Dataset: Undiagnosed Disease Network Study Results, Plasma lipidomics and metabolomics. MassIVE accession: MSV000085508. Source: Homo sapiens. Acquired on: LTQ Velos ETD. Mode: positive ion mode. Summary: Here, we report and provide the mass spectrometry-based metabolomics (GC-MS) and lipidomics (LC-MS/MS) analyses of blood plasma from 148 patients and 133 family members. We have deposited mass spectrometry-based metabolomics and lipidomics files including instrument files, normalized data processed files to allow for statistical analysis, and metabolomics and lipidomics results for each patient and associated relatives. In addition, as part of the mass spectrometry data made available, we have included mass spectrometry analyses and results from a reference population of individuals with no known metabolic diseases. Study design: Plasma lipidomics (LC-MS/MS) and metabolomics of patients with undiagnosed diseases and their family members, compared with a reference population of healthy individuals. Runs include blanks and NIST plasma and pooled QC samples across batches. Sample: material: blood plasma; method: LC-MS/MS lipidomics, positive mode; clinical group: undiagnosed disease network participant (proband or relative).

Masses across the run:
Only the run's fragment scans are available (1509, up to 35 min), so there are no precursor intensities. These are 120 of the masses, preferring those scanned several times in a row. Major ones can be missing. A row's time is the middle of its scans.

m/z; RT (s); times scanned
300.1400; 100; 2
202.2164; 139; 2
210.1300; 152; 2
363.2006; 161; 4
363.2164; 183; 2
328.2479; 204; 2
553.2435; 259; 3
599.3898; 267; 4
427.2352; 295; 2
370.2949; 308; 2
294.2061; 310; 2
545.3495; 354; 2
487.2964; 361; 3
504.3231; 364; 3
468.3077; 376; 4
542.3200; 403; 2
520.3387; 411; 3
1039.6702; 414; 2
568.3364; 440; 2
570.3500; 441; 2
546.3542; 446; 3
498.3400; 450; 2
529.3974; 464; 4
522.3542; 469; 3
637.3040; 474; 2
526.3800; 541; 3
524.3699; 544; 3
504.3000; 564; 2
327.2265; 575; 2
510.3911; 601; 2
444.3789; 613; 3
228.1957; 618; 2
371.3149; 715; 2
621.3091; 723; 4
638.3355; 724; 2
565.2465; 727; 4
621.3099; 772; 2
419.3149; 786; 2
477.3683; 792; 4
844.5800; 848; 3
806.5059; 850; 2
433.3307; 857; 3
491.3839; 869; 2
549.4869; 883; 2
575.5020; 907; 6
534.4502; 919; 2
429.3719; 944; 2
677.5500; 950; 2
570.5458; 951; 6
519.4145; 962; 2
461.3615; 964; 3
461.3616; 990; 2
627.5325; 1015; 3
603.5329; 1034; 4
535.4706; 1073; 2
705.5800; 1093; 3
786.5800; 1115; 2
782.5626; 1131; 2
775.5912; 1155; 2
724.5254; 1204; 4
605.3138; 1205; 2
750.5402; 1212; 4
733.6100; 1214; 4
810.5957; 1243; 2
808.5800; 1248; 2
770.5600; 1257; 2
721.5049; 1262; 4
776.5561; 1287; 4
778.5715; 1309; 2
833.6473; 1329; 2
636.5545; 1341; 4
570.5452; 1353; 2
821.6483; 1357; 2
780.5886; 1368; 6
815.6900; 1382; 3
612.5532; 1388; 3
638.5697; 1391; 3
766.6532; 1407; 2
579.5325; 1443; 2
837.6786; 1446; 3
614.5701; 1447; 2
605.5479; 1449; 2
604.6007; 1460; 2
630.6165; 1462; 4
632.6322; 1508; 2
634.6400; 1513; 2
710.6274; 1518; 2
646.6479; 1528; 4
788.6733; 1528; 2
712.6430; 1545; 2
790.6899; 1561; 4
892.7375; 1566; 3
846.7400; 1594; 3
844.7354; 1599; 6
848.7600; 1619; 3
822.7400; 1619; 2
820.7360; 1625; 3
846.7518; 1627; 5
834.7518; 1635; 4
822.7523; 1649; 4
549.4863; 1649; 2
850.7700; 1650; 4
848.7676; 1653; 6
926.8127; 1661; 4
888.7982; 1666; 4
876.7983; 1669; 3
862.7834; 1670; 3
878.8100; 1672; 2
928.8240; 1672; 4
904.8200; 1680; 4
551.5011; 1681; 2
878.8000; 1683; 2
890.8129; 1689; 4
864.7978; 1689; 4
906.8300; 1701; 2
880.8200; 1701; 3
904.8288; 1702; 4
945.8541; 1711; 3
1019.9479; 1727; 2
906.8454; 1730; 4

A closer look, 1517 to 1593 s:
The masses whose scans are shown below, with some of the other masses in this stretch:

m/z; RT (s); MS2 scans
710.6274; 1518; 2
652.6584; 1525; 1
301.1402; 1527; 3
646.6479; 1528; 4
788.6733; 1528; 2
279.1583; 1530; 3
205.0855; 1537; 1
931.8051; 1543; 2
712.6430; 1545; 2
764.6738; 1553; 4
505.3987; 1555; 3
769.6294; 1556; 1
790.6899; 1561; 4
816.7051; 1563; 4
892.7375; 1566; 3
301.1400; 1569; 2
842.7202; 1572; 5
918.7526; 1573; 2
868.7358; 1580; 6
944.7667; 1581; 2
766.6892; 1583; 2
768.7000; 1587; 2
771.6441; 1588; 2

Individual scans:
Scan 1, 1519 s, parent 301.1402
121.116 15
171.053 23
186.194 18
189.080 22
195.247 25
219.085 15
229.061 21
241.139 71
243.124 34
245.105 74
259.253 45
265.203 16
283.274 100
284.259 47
The ion is C16H22NaO4+. This ion alone may not settle the call.

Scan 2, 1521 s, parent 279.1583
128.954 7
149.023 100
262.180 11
Likely formula C16H22O4 ([M+H]+, ion C16H23O4+). Class: Benzene and substituted derivatives.
Peak formulas, by exact mass: m/z 149.023 C8H5O3+

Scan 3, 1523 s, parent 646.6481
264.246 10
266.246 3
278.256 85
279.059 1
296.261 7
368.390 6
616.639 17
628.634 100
Best ion formula, uncertain: C43H84NO2+. This scan alone may not settle the call.

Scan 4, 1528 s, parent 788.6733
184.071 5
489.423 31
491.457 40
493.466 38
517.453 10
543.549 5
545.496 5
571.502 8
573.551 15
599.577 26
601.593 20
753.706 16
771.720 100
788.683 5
Best ion formula, uncertain: C49H90NO6+.

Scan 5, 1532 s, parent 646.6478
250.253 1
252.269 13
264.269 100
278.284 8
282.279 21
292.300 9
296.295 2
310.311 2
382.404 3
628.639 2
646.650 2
ceramide; Cer 18:1;O2/25:0; C43H85NO3; [M+H-H2O]+.
Peak formulas, by exact mass: m/z 646.650 C43H84NO2+ (precursor) | m/z 292.300 C20H38N+ | m/z 282.279 C18H36NO+ | m/z 278.284 C19H36N+ | m/z 264.269 C18H34N+ | m/z 252.269 C17H34N+

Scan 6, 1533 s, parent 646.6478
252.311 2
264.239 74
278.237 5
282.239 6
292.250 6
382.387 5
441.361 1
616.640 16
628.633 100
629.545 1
Best ion formula, uncertain: C43H84NO2+. This scan alone may not settle the call.

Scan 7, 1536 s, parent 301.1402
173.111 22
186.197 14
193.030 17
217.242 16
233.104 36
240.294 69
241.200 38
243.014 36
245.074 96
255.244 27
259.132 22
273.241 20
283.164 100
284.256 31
Best ion formula, uncertain: C16H22NaO4+. This scan alone may not settle the call.

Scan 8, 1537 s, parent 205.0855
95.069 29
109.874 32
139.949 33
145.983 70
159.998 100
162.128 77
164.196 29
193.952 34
Best ion formula, uncertain: C12H13O3+. This scan alone may not settle the call.

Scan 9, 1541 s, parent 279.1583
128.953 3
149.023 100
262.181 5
Likely formula C16H22O4 ([M+H]+, ion C16H23O4+). Class: Benzene and substituted derivatives.
Peak formulas, by exact mass: m/z 149.023 C8H5O3+

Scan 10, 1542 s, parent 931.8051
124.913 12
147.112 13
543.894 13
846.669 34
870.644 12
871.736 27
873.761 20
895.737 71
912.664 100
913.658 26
Best ion formula, uncertain: C57H107N2O7+. This ion alone may not settle the call.

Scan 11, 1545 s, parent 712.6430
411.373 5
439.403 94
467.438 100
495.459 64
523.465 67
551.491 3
Best ion formula, uncertain: C43H86NO6+.

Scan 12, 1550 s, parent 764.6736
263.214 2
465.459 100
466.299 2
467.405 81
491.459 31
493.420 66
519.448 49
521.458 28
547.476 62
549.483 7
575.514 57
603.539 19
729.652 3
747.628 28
The ion is C47H90NO6+.

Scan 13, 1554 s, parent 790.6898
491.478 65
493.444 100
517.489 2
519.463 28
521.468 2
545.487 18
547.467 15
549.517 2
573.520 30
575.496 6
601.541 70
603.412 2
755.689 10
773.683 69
Best ion formula, uncertain: C49H92NO6+.

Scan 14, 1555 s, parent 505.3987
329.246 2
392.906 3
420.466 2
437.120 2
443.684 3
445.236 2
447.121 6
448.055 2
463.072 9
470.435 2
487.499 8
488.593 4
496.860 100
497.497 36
Reads as siloxane background ion. This scan alone may not settle the call.

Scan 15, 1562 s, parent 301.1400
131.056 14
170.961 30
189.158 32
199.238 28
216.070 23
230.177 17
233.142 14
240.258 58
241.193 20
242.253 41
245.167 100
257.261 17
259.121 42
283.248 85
Best ion formula, uncertain: C16H22NaO4+. This scan alone may not settle the call.

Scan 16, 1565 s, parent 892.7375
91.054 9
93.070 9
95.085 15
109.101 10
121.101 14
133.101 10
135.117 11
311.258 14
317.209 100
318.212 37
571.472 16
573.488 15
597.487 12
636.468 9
The ion is C57H98NO6+.

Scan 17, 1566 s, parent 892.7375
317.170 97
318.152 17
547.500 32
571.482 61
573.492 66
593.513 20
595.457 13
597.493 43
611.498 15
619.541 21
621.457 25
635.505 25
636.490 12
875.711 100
The ion is C57H98NO6+. Class: Glycerolipids.
Peak formulas, by exact mass: m/z 875.711 C57H95O6+ (NH3 lost) | m/z 635.505 C42H67O4+ | m/z 595.457 C38H61NO4+• | m/z 593.513 C37H69O5+ | m/z 573.492 C40H63NO+•

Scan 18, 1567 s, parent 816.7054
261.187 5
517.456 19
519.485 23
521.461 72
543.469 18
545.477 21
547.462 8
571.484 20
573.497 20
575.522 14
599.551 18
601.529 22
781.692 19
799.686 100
The ion is C51H94NO6+.

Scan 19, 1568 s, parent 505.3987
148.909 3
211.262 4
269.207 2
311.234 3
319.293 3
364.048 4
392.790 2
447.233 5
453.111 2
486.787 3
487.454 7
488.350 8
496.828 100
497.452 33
Reads as siloxane background ion. This scan alone may not settle the call.

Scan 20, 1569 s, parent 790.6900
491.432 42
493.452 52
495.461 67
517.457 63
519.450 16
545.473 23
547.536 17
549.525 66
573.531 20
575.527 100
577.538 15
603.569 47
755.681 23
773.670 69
Best ion formula, uncertain: C49H92NO6+. Class: Glycerolipids.
Peak formulas, by exact mass: m/z 755.681 C49H89NO4+• | m/z 603.569 C40H75O3+ | m/z 549.525 C36H69O3+ | m/z 491.432 C28H59O6+

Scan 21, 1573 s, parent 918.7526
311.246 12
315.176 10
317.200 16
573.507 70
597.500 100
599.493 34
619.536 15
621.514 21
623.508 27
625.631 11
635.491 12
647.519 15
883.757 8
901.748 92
Best ion formula, uncertain: C59H100NO6+. Class: Glycerolipids.
Peak formulas, by exact mass: m/z 901.748 C59H99NO5+• | m/z 635.491 C41H65NO4+• | m/z 625.631 C44H81O+ | m/z 621.514 C41H67NO3+• | m/z 599.493 C38H65NO4+• | m/z 597.500 C43H65O+ | m/z 573.507 C34H69O6+ | m/z 317.200 C19H27NO3+•

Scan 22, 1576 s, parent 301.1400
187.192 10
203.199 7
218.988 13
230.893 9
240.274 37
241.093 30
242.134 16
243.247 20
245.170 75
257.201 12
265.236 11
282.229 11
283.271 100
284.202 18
Best ion formula, uncertain: C16H22NaO4+. This scan alone may not settle the call.

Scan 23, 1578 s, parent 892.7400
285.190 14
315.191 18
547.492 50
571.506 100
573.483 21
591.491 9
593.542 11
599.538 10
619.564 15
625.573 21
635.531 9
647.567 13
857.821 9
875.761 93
Likely formula C57H94O6 ([M+NH4]+, ion C57H98NO6+). This scan alone may not settle the call.
Peak formulas, by exact mass: m/z 625.573 C46H73+ | m/z 619.564 C40H75O4+ | m/z 599.538 C40H71O3+ | m/z 571.506 C38H67O3+ | m/z 547.492 C32H67O6+

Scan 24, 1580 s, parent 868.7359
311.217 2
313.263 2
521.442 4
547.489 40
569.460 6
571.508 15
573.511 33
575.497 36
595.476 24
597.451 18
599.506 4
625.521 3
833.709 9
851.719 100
Best ion formula, uncertain: C55H98NO6+.

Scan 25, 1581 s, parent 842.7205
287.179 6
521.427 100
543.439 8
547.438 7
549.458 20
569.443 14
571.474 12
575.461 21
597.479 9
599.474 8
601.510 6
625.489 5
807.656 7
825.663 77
Best ion formula, uncertain: C53H96NO6+. Much of the strong signal is not assigned to this ion.

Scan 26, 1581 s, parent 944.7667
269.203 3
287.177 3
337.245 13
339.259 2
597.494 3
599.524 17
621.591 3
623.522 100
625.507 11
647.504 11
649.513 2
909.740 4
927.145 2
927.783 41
Likely formula C61H98O6 ([M+NH4]+, ion C61H102NO6+). Class: Glycerolipids. This scan alone may not settle the call.
Peak formulas, by exact mass: m/z 647.504 C43H67O4+ | m/z 625.507 C40H67NO4+• | m/z 623.522 C38H71O6+ | m/z 599.524 C36H71O6+

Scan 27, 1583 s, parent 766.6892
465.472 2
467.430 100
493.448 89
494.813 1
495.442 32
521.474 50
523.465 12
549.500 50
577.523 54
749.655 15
Best ion formula, uncertain: C47H92NO6+. This scan alone may not settle the call.

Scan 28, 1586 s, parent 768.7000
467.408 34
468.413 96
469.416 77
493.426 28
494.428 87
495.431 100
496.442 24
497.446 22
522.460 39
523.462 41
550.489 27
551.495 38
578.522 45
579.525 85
Formula: undetermined. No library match.

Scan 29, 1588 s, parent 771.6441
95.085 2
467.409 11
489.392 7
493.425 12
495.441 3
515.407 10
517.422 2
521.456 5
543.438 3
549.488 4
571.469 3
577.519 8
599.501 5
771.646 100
Likely formula C47H88O6 ([M+Na]+, ion C47H88NaO6+). Class: Glycerolipids.
Peak formulas, by exact mass: m/z 771.646 C47H88NaO6+ (precursor) | m/z 599.501 C37H68NaO4+ | m/z 571.469 C35H64NaO4+ | m/z 543.438 C33H60NaO4+ | m/z 517.422 C31H58NaO4+ | m/z 515.407 C31H56NaO4+ | m/z 493.425 C31H57O4+ | m/z 95.085 C7H11+

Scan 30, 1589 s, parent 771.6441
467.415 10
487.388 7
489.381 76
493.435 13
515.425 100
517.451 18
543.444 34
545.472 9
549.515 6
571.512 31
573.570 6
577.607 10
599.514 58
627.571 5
The ion is C47H88NaO6+. This scan alone may not settle the call.

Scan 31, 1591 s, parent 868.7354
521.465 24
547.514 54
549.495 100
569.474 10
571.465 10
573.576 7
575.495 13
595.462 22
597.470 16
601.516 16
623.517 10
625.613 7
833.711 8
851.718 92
Best ion formula, uncertain: C55H98NO6+.

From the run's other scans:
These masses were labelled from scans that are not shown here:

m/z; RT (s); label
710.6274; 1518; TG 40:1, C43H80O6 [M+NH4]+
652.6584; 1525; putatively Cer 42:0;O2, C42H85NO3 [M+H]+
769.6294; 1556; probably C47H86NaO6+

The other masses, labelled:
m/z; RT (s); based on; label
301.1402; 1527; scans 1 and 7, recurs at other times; probably C16H22NaO4+ (perhaps background, or a peak's tail)
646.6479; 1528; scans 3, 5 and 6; Cer 18:1;O2/25:0, C43H85NO3 [M+H-H2O]+
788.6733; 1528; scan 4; tentatively C49H90NO6+
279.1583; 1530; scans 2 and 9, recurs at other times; probably C16H22O4 [M+H]+ (perhaps background, or a peak's tail)
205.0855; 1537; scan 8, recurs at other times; tentatively C12H13O3+ (perhaps background, or a peak's tail)
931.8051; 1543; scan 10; tentatively C57H107N2O7+
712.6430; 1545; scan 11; tentatively C43H86NO6+
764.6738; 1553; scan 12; probably C47H90NO6+
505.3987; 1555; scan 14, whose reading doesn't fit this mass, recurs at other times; not assigned (perhaps background, or a peak's tail)
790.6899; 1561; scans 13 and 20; tentatively C49H92NO6+
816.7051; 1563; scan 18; probably C51H94NO6+
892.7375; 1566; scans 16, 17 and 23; probably C57H94O6 [M+NH4]+
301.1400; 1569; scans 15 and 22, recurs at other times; tentatively C16H22NaO4+ (perhaps background, or a peak's tail)
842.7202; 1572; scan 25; tentatively C53H96NO6+ (the spectrum may be mixed)
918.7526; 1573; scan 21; tentatively C59H100NO6+
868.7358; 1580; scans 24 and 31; tentatively C55H98NO6+
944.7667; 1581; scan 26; probably C61H98O6 [M+NH4]+
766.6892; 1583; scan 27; tentatively C47H92NO6+
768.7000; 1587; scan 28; not assigned
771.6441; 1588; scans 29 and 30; probably C47H88O6 [M+Na]+